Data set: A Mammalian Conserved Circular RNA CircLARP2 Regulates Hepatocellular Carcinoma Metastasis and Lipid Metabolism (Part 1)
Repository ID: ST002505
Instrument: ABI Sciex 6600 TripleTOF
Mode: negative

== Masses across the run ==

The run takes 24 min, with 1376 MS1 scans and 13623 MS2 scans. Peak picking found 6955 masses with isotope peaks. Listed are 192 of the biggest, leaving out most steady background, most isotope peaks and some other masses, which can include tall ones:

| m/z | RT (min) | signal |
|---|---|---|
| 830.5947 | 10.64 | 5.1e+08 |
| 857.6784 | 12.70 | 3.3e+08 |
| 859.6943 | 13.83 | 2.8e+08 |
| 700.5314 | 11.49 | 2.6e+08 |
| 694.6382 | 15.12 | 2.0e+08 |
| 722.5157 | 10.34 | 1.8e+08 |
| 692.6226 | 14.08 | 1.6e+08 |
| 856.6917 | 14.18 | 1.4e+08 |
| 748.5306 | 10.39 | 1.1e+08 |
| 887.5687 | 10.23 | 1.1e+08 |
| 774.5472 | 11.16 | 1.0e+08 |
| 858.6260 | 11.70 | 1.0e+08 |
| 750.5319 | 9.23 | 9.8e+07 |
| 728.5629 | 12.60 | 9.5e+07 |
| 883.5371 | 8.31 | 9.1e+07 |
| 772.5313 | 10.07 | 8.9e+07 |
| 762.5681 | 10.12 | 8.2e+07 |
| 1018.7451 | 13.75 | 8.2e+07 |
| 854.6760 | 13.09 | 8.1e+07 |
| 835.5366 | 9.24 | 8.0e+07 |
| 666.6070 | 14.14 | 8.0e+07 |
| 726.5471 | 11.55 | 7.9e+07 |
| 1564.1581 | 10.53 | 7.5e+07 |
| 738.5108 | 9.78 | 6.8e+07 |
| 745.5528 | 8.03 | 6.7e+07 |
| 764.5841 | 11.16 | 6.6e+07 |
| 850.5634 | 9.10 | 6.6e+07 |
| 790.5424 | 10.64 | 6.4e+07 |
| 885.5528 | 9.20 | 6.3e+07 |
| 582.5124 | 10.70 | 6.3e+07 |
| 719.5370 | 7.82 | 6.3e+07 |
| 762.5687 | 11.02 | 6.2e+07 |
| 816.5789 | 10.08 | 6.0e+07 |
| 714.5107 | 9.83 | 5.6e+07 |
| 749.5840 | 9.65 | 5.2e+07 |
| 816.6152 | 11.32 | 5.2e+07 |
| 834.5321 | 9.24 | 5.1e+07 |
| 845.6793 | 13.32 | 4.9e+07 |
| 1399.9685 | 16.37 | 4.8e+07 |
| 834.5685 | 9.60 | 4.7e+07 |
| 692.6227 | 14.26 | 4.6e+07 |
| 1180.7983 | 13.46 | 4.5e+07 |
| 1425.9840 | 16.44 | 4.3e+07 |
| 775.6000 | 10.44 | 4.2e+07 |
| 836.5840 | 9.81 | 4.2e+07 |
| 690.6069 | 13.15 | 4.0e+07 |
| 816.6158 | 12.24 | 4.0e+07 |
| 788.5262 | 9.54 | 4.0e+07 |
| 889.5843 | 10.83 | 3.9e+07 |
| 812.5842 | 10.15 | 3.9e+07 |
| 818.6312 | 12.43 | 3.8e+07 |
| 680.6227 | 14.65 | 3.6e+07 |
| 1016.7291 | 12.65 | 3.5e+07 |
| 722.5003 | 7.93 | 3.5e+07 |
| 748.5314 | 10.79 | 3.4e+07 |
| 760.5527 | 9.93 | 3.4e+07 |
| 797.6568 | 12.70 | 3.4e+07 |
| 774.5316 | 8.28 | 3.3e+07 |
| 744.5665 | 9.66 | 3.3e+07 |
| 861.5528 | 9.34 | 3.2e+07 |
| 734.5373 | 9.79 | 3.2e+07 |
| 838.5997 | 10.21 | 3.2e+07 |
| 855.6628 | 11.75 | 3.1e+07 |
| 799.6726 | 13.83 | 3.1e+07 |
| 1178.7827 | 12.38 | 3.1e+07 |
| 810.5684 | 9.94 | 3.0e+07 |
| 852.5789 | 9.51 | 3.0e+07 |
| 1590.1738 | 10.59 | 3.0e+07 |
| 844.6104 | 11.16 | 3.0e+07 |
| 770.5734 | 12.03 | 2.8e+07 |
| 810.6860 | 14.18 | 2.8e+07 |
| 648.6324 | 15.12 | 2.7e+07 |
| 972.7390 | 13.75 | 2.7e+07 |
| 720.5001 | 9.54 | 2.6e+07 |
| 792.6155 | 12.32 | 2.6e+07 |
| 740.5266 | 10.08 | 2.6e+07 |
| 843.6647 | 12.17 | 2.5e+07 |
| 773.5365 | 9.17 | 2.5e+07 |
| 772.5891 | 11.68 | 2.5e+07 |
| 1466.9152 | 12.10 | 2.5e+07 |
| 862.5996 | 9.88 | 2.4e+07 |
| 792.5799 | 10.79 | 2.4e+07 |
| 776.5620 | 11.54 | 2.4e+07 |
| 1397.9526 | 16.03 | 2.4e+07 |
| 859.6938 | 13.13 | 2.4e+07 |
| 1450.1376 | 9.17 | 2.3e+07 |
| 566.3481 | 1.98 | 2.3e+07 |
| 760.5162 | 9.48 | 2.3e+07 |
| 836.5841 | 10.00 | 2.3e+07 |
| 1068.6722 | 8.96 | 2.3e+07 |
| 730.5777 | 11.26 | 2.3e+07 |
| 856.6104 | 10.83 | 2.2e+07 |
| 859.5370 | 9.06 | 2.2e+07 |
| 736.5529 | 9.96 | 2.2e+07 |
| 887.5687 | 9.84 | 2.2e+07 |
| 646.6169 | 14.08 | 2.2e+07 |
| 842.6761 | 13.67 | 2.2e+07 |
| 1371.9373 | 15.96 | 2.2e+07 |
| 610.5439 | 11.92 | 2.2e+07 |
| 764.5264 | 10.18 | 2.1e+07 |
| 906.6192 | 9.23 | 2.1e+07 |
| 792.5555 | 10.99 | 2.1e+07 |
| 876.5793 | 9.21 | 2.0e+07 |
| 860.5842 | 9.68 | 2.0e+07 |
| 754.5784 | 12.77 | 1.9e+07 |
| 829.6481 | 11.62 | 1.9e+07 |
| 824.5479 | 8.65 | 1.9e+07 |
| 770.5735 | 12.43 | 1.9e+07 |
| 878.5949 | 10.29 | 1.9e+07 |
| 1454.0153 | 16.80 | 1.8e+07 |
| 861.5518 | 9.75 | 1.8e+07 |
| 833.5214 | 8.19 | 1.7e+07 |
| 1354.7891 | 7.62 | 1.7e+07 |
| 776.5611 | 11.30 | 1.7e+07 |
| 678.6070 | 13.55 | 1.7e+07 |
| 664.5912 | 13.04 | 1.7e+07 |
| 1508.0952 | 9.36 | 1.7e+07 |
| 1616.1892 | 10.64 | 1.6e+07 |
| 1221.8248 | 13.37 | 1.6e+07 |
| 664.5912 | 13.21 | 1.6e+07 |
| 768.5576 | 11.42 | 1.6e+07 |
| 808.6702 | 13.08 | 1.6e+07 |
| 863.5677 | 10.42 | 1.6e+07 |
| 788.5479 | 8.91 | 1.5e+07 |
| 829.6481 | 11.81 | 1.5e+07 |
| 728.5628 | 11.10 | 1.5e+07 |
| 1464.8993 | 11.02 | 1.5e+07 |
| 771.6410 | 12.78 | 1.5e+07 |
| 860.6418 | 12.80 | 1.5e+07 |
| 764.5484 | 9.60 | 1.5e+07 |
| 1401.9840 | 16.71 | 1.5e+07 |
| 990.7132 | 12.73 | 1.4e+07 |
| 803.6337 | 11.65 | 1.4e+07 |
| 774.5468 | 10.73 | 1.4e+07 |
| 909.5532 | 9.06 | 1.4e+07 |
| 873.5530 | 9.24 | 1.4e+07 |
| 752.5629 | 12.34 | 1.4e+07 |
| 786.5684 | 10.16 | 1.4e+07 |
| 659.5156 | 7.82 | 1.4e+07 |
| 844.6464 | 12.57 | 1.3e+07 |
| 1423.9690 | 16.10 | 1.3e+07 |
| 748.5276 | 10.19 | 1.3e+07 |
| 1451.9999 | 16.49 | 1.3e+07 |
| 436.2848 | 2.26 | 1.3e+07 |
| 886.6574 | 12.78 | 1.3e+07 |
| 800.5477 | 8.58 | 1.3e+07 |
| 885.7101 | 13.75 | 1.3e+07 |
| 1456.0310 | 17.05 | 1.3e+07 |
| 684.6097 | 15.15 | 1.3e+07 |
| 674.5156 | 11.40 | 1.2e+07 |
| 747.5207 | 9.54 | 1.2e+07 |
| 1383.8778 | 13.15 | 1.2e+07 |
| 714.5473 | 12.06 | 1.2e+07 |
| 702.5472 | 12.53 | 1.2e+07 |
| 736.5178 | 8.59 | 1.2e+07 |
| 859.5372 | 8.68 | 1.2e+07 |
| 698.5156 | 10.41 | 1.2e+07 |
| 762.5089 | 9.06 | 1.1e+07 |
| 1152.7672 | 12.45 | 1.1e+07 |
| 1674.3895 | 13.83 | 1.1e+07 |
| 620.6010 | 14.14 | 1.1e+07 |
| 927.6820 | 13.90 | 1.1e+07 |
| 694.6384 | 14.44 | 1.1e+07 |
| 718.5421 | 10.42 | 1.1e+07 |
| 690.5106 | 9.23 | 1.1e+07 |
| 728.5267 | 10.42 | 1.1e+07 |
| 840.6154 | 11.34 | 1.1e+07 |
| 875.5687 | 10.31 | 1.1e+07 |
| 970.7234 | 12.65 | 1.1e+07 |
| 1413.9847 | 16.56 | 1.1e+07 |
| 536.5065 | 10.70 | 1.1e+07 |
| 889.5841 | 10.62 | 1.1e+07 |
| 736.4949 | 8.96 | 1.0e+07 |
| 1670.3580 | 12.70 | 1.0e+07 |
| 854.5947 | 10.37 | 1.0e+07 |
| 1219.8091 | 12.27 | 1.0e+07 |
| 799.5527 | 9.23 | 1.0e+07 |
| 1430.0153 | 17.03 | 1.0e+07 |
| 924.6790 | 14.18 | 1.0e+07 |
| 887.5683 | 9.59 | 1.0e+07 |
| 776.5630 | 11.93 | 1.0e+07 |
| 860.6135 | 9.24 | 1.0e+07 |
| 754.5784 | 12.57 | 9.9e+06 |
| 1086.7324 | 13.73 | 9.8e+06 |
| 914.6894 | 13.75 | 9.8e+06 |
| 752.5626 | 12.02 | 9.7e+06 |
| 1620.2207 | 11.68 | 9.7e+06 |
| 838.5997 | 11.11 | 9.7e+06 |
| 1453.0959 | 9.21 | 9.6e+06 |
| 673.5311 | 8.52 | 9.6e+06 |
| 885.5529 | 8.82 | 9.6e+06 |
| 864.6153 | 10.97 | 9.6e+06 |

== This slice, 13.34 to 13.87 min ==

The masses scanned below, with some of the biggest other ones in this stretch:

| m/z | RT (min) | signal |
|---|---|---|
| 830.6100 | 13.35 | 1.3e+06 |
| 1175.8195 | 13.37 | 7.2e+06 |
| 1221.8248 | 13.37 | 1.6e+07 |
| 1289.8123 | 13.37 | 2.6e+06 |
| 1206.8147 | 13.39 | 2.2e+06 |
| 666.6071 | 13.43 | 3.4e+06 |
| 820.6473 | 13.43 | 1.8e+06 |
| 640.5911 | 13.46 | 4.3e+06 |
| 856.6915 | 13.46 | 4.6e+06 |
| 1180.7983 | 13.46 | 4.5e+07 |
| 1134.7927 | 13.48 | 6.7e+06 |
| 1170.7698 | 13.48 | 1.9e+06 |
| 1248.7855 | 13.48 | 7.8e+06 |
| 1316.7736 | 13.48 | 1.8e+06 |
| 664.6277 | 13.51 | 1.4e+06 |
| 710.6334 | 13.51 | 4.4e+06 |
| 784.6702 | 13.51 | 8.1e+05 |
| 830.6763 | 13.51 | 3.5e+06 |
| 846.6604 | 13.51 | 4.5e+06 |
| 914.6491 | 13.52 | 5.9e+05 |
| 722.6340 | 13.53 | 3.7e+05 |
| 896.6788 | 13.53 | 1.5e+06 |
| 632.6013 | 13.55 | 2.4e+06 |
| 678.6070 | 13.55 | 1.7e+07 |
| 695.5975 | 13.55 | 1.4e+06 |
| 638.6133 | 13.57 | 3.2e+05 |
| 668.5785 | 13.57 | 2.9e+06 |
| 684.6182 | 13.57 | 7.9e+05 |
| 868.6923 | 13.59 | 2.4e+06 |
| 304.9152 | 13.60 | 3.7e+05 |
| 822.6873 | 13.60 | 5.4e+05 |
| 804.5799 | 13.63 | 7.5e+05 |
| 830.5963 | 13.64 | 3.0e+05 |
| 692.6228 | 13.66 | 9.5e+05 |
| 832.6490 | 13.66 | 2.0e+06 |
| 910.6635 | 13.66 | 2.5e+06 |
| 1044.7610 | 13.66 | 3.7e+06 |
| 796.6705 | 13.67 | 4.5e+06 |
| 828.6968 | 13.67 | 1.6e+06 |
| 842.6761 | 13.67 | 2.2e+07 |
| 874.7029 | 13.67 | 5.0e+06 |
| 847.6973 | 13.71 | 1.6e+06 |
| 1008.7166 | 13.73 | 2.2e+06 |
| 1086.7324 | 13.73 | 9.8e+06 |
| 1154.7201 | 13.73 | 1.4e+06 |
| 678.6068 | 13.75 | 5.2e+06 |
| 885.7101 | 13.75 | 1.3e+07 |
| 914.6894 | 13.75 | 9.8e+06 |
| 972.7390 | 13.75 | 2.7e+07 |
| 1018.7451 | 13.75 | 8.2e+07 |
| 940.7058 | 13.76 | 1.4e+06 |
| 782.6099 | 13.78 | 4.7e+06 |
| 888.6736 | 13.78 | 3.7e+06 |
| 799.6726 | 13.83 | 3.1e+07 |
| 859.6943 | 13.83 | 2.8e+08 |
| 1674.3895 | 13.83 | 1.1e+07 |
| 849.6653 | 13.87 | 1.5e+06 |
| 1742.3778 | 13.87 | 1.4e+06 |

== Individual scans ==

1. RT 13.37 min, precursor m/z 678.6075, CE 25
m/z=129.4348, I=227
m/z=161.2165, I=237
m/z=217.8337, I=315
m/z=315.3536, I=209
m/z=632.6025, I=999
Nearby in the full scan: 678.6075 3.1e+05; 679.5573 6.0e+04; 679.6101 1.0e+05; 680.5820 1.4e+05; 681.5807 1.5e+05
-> Ion formula probably C42H80NO5-. (p = 0.83).
Assigned peaks:
632.6025 = C41H78NO3- loss of CH2O2

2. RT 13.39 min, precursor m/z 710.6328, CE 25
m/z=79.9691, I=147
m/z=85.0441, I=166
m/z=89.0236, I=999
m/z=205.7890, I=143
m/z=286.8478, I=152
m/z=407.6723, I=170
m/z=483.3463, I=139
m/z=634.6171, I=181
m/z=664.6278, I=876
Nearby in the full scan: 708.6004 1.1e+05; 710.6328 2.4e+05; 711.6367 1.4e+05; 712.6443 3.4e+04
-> Ion formula C43H84NO6-; adduct and structure open. This scan alone may not settle the call.

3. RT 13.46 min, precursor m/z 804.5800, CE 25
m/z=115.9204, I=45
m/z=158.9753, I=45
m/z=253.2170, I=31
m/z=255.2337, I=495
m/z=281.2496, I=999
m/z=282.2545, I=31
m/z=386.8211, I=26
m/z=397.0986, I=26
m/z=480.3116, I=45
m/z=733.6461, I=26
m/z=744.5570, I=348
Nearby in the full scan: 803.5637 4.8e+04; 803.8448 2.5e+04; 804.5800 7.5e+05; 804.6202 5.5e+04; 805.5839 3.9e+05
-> Level 3: PC 16:0_18:1 | C42H82NO8P | [M+HCOO]-. Chain lengths come from the fragments; sn-positions and double-bond positions are open.
Assigned peaks:
744.5570 = C41H79NO8P- loss of C2H4O2
480.3116 = C23H47NO7P-
281.2496 = C18H33O2-
255.2337 = C16H31O2-

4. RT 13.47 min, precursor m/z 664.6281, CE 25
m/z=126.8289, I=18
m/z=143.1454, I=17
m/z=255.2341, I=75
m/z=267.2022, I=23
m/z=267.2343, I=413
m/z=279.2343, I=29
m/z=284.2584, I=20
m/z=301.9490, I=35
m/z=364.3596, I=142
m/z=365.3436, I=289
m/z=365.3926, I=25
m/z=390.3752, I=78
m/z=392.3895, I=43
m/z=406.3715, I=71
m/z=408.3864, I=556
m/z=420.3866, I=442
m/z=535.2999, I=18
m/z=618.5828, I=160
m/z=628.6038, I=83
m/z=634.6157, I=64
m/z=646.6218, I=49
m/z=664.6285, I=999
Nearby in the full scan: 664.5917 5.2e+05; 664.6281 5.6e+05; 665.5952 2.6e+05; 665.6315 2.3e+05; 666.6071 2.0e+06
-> Appears at about the same time as scan 2, which has this ion among its fragments, so it may be a piece formed before the scan. Without that clue: Ion formula C42H82NO4-; adduct and structure open. (p = 0.97). Class: Sphingolipids.
Assigned peaks:
664.6285 = precursor
634.6157 = C41H80NO3- loss of CH2O
420.3866 = C27H50NO2-
408.3864 = C26H50NO2-
406.3715 = C26H48NO2-
390.3752 = C26H48NO-
365.3436 = C24H45O2-
364.3596 = C24H46NO-
279.2343 = C18H31O2-
267.2343 = C17H31O2-
255.2341 = C16H31O2-

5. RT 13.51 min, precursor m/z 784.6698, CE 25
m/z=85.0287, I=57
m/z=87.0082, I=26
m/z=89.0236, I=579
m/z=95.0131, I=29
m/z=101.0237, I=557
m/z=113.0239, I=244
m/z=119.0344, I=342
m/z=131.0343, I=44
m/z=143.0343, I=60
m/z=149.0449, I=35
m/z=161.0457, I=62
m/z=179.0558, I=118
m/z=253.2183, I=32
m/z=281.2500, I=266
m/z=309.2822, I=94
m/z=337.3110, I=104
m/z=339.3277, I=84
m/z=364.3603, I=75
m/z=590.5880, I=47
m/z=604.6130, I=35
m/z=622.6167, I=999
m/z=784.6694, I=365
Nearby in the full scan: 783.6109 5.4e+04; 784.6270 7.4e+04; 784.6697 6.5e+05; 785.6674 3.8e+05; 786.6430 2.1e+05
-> Likely formula C46H91NO8 ([M-H]-, ion C46H90NO8-). (p = 0.99). Class: Sphingolipids.
Assigned peaks:
784.6694 = precursor
622.6167 = C40H80NO3-
364.3603 = C24H46NO-
339.3277 = C22H43O2-
281.2500 = C18H33O2-
179.0558 = C6H11O6-
161.0457 = C6H9O5-
119.0344 = C4H7O4-
113.0239 = C5H5O3-

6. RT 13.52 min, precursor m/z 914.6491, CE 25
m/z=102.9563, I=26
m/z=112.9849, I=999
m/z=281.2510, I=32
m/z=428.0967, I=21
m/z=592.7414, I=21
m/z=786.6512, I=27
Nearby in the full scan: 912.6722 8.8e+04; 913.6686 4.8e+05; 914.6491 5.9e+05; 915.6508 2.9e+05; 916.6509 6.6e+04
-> Ion formula probably C48H94NNaO11P-. This ion alone may not settle the call.

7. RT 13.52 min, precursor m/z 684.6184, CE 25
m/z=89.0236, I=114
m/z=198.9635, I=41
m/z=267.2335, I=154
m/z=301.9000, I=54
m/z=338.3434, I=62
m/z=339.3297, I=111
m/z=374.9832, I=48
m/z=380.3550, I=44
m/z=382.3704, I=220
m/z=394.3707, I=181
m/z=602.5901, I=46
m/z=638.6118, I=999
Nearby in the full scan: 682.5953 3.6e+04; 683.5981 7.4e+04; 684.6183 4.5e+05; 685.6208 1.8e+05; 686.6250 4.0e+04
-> Ion formula C41H82NO6-; adduct and structure open. (p = 1.00). Class: Sphingolipids.
Assigned peaks:
638.6118 = C40H80NO4- loss of CH2O2
602.5901 = C40H76NO2-
394.3707 = C25H48NO2-
382.3704 = C24H48NO2-
380.3550 = C24H46NO2-
338.3434 = C22H44NO-
267.2335 = C17H31O2-

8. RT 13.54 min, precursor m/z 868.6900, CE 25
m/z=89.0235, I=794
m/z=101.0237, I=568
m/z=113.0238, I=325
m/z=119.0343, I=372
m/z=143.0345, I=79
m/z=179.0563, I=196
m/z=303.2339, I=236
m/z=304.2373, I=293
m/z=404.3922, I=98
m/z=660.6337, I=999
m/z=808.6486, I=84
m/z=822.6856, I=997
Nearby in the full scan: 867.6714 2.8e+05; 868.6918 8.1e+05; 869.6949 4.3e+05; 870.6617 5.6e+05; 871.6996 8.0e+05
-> Ion formula C50H94NO10-; adduct and structure open. (p = 0.99).
Assigned peaks:
822.6856 = C49H92NO8- loss of CH2O2
660.6337 = C43H82NO3-
404.3922 = C27H50NO-
303.2339 = C20H31O2-
179.0563 = C6H11O6-
143.0345 = C6H7O4-
113.0238 = C5H5O3-

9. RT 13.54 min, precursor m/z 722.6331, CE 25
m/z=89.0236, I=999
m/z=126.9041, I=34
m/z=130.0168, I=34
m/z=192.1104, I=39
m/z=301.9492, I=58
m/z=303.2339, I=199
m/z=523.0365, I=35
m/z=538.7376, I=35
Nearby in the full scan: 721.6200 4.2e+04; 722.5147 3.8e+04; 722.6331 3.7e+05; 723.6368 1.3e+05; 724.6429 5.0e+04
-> Ion formula probably C44H84NO6-. This ion alone may not settle the call.

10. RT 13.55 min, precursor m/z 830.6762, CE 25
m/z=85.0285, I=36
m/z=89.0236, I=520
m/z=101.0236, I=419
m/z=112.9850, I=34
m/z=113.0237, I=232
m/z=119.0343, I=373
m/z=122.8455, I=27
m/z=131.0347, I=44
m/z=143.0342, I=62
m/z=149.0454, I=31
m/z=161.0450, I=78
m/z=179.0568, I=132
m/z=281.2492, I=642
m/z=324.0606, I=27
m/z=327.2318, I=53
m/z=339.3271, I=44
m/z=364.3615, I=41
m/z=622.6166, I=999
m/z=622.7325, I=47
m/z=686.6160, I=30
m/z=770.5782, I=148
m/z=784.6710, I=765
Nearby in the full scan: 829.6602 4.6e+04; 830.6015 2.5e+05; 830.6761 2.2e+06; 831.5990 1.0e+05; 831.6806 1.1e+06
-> Comes out with scan 5, and together they fit one molecule, C46H91NO8, as [M-H]- there and [M+HCOO]- here. The ion is then C47H92NO10-.
Assigned peaks:
784.6710 = C46H90NO8- loss of CH2O2
622.6166 = C40H80NO3-
339.3271 = C22H43O2-
281.2492 = C18H33O2-
179.0568 = C6H11O6-
131.0347 = C5H7O4-

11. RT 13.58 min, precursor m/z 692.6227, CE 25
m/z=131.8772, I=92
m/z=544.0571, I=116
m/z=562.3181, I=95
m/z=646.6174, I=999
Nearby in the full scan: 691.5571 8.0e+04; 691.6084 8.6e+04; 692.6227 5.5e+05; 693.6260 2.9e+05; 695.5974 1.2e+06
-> Ion formula C43H82NO5-; adduct and structure open. (p = 0.94). Class: Sphingolipids.
Assigned peaks:
646.6174 = C42H80NO3- loss of CH2O2

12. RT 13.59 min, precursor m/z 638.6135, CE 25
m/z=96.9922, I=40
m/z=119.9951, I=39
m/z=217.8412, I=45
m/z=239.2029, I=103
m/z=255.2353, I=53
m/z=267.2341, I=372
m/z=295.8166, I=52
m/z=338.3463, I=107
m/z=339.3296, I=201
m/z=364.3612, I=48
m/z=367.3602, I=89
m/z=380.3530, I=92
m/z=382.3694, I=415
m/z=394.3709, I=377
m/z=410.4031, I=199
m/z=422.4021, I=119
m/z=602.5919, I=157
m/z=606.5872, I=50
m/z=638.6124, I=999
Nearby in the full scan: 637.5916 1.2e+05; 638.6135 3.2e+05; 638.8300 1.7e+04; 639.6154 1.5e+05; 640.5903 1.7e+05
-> Comes out with scan 7, which has this ion among its fragments, so it may be a piece formed before the scan. Going by this scan only: Losses from the precursor: CH4O to 606.5872, 2 H2O to 602.5919. Tentative formulas, best first: C40H80NO4-, score 0.57. Under C40H80NO4-: fragments: 422.4021 C27H52NO2-, 394.3709 C25H48NO2-, 382.3694 C24H48NO2-, 367.3602 C24H47O2-, 267.2341 C17H31O2-, 239.2029 C15H27O2-.

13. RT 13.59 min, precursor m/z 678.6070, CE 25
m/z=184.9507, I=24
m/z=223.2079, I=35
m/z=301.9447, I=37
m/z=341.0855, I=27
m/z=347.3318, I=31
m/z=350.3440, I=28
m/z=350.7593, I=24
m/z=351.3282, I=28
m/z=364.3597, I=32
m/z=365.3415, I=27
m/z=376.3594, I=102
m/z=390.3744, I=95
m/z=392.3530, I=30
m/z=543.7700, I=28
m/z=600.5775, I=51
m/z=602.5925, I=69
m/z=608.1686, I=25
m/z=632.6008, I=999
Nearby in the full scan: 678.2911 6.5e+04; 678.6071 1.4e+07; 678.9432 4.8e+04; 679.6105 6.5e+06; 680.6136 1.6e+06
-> Ion formula C42H80NO5-; adduct and structure open. (p = 1.00). Class: Sphingolipids.
Assigned peaks:
632.6008 = C41H78NO3- loss of CH2O2
390.3744 = C26H48NO-
376.3594 = C25H46NO-

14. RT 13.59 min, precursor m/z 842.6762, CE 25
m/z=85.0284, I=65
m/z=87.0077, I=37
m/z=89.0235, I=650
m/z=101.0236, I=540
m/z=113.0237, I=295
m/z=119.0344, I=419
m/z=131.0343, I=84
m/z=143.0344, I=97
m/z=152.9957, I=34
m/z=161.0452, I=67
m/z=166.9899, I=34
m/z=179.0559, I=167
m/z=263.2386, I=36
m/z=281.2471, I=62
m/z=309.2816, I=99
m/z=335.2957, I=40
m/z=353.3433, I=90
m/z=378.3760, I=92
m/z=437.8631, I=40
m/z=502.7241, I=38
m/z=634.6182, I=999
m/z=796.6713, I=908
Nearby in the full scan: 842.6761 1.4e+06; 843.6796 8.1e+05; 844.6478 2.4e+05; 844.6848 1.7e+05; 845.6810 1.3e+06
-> Ion formula C48H92NO10-; adduct and structure open. (p = 0.99).
Assigned peaks:
796.6713 = C47H90NO8- loss of CH2O2
634.6182 = C41H80NO3-
378.3760 = C25H48NO-
353.3433 = C23H45O2-
335.2957 = C22H39O2-
309.2816 = C20H37O2-
179.0559 = C6H11O6-
161.0452 = C6H9O5-
119.0344 = C4H7O4-

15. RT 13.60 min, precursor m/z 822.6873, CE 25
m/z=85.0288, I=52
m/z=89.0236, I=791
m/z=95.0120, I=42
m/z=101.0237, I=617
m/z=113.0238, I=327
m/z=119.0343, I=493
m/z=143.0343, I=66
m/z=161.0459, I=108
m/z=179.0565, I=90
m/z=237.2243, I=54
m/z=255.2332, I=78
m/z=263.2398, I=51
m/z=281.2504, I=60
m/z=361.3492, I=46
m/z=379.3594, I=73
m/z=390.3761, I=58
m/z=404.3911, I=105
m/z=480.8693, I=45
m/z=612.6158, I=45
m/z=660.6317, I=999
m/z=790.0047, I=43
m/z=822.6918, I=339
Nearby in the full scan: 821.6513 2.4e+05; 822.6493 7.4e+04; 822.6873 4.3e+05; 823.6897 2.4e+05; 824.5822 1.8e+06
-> Elutes with scan 8, which has this ion among its fragments, so it may be a piece broken off in the ion source. Without that clue: [M-H]- of HexCer 43:2;O2, C49H93NO8.

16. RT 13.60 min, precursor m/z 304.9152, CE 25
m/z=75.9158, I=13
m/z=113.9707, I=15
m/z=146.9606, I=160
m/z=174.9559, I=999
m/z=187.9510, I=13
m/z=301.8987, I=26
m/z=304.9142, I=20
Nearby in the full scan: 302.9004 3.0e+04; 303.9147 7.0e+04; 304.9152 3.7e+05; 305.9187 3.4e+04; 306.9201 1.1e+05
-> Likely inorganic or metal-containing ion. (p = 0.65)

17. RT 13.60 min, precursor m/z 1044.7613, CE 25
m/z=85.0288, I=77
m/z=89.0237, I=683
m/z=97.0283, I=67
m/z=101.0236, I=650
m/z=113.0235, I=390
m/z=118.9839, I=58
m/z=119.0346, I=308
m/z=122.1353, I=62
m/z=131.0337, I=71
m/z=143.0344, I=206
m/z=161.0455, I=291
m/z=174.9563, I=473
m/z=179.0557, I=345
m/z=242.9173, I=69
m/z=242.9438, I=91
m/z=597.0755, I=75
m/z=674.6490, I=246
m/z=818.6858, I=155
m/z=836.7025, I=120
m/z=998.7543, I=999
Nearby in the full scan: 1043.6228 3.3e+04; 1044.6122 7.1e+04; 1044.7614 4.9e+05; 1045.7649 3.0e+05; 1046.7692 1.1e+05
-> Ion formula C57H106NO15-; adduct and structure open. (p = 0.97). Class: Sphingolipids.
Assigned peaks:
998.7543 = C56H104NO13- loss of CH2O2
836.7025 = C50H94NO8-
674.6490 = C44H84NO3-
179.0557 = C6H11O6-
161.0455 = C6H9O5-
119.0346 = C4H7O4-

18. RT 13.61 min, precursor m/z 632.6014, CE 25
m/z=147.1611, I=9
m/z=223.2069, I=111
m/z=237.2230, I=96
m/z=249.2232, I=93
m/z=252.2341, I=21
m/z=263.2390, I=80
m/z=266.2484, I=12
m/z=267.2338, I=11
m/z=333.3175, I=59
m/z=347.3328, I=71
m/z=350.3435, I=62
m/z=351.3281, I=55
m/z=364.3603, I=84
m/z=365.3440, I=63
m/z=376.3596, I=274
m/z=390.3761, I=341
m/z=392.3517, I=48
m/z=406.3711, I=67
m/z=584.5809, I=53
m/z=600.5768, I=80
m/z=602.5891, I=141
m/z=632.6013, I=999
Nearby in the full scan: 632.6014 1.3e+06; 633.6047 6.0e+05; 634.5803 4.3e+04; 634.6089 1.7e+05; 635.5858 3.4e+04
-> This mass peaks at the same time as that of scan 1, and the two masses fit one molecule, C41H79NO3, as [M+HCOO]- there and [M-H]- here. That would make the ion C41H78NO3-.
Assigned peaks:
632.6013 = precursor
602.5891 = C40H76NO2- loss of CH2O
584.5809 = C40H74NO- loss of CH4O2
406.3711 = C26H48NO2-
390.3761 = C26H48NO-
376.3596 = C25H46NO-
365.3440 = C24H45O2-
364.3603 = C24H46NO-
351.3281 = C23H43O2-
350.3435 = C23H44NO-
347.3328 = C24H43O-
333.3175 = C23H41O-
263.2390 = C18H31O-
252.2341 = C16H30NO-
249.2232 = C17H29O-
237.2230 = C16H29O-
223.2069 = C15H27O-

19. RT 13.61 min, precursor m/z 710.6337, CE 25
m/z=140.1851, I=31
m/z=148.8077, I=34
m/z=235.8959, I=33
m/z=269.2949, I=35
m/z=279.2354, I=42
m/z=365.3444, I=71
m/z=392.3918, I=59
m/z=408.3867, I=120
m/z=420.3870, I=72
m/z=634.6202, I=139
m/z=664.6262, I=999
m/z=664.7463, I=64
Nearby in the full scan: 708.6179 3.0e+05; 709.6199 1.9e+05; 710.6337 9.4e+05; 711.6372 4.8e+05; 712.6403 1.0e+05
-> Ion formula C43H84NO6-; adduct and structure open. (p = 1.00). Class: Sphingolipids.
Assigned peaks:
664.6262 = C42H82NO4- loss of CH2O2
420.3870 = C27H50NO2-
408.3867 = C26H50NO2-
392.3918 = C26H50NO-
365.3444 = C24H45O2-

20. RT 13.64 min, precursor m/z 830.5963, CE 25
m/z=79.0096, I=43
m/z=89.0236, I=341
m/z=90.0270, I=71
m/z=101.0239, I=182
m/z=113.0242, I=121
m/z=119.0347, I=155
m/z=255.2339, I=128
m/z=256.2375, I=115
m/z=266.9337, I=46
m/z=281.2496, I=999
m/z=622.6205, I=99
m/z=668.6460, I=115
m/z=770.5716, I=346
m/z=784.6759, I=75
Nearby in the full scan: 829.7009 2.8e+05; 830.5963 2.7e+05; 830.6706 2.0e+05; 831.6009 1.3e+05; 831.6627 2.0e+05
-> Level 3: PC 18:1_18:1 | C44H84NO8P | [M+HCOO]-. Double-bond positions are not determined.
Assigned peaks:
770.5716 = C43H81NO8P- loss of C2H4O2
281.2496 = C18H33O2-
255.2339 = C16H31O2-
119.0347 = C4H7O4-
113.0242 = C5H5O3-
101.0239 = C4H5O3-

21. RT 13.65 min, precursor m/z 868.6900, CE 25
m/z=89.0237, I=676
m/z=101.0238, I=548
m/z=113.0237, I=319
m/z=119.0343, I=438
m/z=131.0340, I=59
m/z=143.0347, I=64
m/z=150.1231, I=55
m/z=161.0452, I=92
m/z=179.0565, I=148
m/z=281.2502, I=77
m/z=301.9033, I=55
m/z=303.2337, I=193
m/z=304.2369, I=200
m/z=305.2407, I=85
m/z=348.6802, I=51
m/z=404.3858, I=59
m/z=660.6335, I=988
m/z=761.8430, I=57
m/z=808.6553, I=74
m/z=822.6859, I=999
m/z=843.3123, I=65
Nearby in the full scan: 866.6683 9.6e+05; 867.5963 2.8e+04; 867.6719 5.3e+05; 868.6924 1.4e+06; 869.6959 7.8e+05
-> Comes out with scan 15, and the two masses fit one molecule, C49H93NO8, as [M-H]- there and [M+HCOO]- here. So this ion is probably C50H94NO10-.
Assigned peaks:
822.6859 = C49H92NO8- loss of CH2O2
660.6335 = C43H82NO3-
303.2337 = C20H31O2-
281.2502 = C18H33O2-
179.0565 = C6H11O6-
161.0452 = C6H9O5-
143.0347 = C6H7O4-
101.0238 = C4H5O3-

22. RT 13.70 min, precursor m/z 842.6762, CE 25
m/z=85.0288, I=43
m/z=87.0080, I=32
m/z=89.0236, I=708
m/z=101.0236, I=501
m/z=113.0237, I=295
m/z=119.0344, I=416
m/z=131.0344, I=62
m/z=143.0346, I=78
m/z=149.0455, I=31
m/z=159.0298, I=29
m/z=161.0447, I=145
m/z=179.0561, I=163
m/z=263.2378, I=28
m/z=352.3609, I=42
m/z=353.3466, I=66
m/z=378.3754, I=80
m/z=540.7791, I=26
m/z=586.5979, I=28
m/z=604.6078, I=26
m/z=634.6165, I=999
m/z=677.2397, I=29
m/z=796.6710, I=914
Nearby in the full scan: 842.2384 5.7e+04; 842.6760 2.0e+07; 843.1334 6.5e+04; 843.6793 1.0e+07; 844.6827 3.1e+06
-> Ion formula C48H92NO10-; adduct and structure open. (p = 0.99).
Assigned peaks:
796.6710 = C47H90NO8- loss of CH2O2
634.6165 = C41H80NO3-
378.3754 = C25H48NO-
179.0561 = C6H11O6-
143.0346 = C6H7O4-
119.0344 = C4H7O4-
85.0288 = C4H5O2-

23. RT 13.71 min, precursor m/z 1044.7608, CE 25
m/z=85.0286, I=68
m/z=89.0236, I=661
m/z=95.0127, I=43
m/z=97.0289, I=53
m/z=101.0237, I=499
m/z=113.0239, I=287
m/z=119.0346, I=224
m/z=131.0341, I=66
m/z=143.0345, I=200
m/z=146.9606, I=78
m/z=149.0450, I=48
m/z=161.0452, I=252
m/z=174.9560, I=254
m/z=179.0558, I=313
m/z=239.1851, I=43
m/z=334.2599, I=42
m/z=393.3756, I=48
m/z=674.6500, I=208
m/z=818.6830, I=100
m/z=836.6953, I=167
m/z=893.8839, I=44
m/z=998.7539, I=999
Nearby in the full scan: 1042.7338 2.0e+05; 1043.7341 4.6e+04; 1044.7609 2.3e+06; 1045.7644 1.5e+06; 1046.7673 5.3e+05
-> Ion formula C57H106NO15-; adduct and structure open. (p = 0.97). Class: Sphingolipids.
Assigned peaks:
998.7539 = C56H104NO13- loss of CH2O2
393.3756 = C26H49O2-
179.0558 = C6H11O6-
161.0452 = C6H9O5-
149.0450 = C5H9O5-
143.0345 = C6H7O4-
119.0346 = C4H7O4-
113.0239 = C5H5O3-
97.0289 = C5H5O2-

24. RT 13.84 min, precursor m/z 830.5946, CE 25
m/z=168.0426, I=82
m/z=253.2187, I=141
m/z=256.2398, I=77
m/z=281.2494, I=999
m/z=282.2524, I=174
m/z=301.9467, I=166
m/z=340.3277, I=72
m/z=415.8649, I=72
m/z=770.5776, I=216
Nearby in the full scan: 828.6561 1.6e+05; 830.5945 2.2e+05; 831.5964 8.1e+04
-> Likely formula C44H84NO8P ([M+HCOO]-, ion C45H85NO10P-). (p = 0.93). Class: Glycerophospholipids.
Assigned peaks:
281.2494 = C18H33O2-
253.2187 = C16H29O2-

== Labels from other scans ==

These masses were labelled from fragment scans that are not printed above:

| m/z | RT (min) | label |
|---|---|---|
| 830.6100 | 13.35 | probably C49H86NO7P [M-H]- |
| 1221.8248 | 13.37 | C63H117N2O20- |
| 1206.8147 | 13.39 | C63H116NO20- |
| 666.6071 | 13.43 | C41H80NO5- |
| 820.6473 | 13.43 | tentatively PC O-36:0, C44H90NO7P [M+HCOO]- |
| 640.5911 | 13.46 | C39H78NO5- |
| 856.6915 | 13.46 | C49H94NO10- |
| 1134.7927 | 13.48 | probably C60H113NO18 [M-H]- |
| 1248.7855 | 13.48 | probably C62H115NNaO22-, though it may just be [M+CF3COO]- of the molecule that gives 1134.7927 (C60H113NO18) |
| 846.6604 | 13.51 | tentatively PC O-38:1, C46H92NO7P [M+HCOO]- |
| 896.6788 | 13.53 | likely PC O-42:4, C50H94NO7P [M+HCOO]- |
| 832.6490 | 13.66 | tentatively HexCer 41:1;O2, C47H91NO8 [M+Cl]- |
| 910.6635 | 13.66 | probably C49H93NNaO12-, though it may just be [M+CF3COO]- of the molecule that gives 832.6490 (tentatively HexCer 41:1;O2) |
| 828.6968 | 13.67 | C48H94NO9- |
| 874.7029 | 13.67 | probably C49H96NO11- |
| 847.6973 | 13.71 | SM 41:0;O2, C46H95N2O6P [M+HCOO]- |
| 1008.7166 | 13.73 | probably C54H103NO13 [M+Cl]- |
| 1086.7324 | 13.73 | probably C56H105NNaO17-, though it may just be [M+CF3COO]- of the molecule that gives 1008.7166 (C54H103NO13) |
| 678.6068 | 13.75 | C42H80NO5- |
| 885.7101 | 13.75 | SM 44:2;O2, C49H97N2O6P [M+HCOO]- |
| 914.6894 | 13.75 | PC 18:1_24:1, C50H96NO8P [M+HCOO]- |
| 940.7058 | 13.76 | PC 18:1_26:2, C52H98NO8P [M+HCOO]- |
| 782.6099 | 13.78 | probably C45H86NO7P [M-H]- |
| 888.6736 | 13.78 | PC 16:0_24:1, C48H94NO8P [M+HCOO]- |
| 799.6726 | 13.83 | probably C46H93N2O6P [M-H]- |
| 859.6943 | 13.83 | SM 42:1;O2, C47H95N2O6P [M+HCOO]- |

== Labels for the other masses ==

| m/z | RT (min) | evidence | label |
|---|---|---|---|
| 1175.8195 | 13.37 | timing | probably [M-H]- of the molecule that gives 1221.8248 (C62H116N2O18) |
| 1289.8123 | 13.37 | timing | probably [M+HCOO+HCOONa]- of the molecule that gives 1221.8248 (C62H116N2O18) |
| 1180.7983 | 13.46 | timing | probably [M+HCOO]- of the molecule that gives 1134.7927 (C60H113NO18) |
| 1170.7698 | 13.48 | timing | probably [M+Cl]- of the molecule that gives 1134.7927 (C60H113NO18) |
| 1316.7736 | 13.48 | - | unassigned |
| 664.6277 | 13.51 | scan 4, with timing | C42H82NO4-, probably an in-source fragment of the molecule that gives 710.6334 (C43H84NO6-) |
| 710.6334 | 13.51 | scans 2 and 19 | probably C43H84NO6- |
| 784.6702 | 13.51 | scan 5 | probably C46H91NO8 [M-H]- |
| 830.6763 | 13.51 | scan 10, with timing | probably [M+HCOO]- of the molecule that gives 784.6702 (C46H91NO8) |
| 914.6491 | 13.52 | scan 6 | tentatively C48H94NNaO11P- |
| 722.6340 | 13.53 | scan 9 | tentatively C44H84NO6- |
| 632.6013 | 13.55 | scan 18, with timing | probably [M-H]- of the molecule that gives 678.6070 (tentatively C41H79NO3) |
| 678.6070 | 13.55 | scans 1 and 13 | tentatively C42H80NO5-, which with 632.6013, 668.5785 and 695.5975 fits [M+HCOO]- of C41H79NO3 |
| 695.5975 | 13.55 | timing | probably [M+NO3]- of the molecule that gives 678.6070 (tentatively C41H79NO3) |
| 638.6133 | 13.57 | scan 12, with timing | probably an in-source fragment of the molecule that gives 684.6182 (C41H82NO6-) |
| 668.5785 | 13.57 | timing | probably [M+Cl]- of the molecule that gives 678.6070 (tentatively C41H79NO3) |
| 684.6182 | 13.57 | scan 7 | C41H82NO6- |
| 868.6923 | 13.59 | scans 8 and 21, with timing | probably [M+HCOO]- of the molecule that gives 822.6873 (likely HexCer 43:2;O2) |
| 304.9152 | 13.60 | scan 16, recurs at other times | probably an inorganic or metal-containing ion (perhaps background, or a peak's tail) |
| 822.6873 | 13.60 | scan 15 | likely HexCer 43:2;O2, C49H93NO8 [M-H]- |
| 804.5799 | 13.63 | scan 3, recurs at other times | PC 16:0_18:1, C42H82NO8P [M+HCOO]- (perhaps background, or a peak's tail) |
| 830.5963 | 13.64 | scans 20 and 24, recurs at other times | PC 18:1_18:1, C44H84NO8P [M+HCOO]- (perhaps background, or a peak's tail) |
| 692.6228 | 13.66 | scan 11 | C43H82NO5- |
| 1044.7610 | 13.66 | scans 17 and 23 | C57H106NO15- |
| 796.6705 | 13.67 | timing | probably [M-H]- of the molecule that gives 832.6490 (tentatively HexCer 41:1;O2) |
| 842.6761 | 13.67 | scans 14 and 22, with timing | probably [M+HCOO]- of the molecule that gives 832.6490 (tentatively HexCer 41:1;O2) |
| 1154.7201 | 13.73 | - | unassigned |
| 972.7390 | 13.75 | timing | probably [M-H]- of the molecule that gives 1008.7166 (C54H103NO13) |
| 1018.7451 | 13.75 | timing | probably [M+HCOO]- of the molecule that gives 1008.7166 (C54H103NO13) |
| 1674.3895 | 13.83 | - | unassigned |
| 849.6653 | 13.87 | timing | probably [M+Cl]- of the molecule that gives 859.6943 (SM 42:1;O2) |
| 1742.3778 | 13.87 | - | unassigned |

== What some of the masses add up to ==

- At 13.37 min, 3 masses probably come from one molecule, C62H116N2O18: 1221.8248 [M+HCOO]-, 1175.8195 [M-H]- and 1289.8123 [M+HCOO+HCOONa]-.
- At 13.48 min, 3 masses probably come from one molecule, C60H113NO18: 1134.7927 [M-H]-, 1180.7983 [M+HCOO]- and 1170.7698 [M+Cl]-.
- At 13.51 min, 2 masses probably come from one molecule, C46H91NO8: 784.6702 [M-H]- and 830.6763 [M+HCOO]-.
- At 13.55 min, 4 masses probably come from one molecule, C41H79NO3: 678.6070 [M+HCOO]-, 632.6013 [M-H]-, 668.5785 [M+Cl]- and 695.5975 [M+NO3]-.
- At 13.60 min, 2 masses probably come from one molecule, likely HexCer 43:2;O2 (C49H93NO8): 822.6873 [M-H]- and 868.6923 [M+HCOO]-.
- At 13.66 min, 3 masses probably come from one molecule, tentatively HexCer 41:1;O2 (C47H91NO8): 832.6490 [M+Cl]-, 796.6705 [M-H]- and 842.6761 [M+HCOO]-.
- At 13.73 min, 3 masses probably come from one molecule, C54H103NO13: 1008.7166 [M+Cl]-, 972.7390 [M-H]- and 1018.7451 [M+HCOO]-.
- At 13.83 min, 2 masses probably come from one molecule, SM 42:1;O2 (C47H95N2O6P): 859.6943 [M+HCOO]- and 849.6653 [M+Cl]-.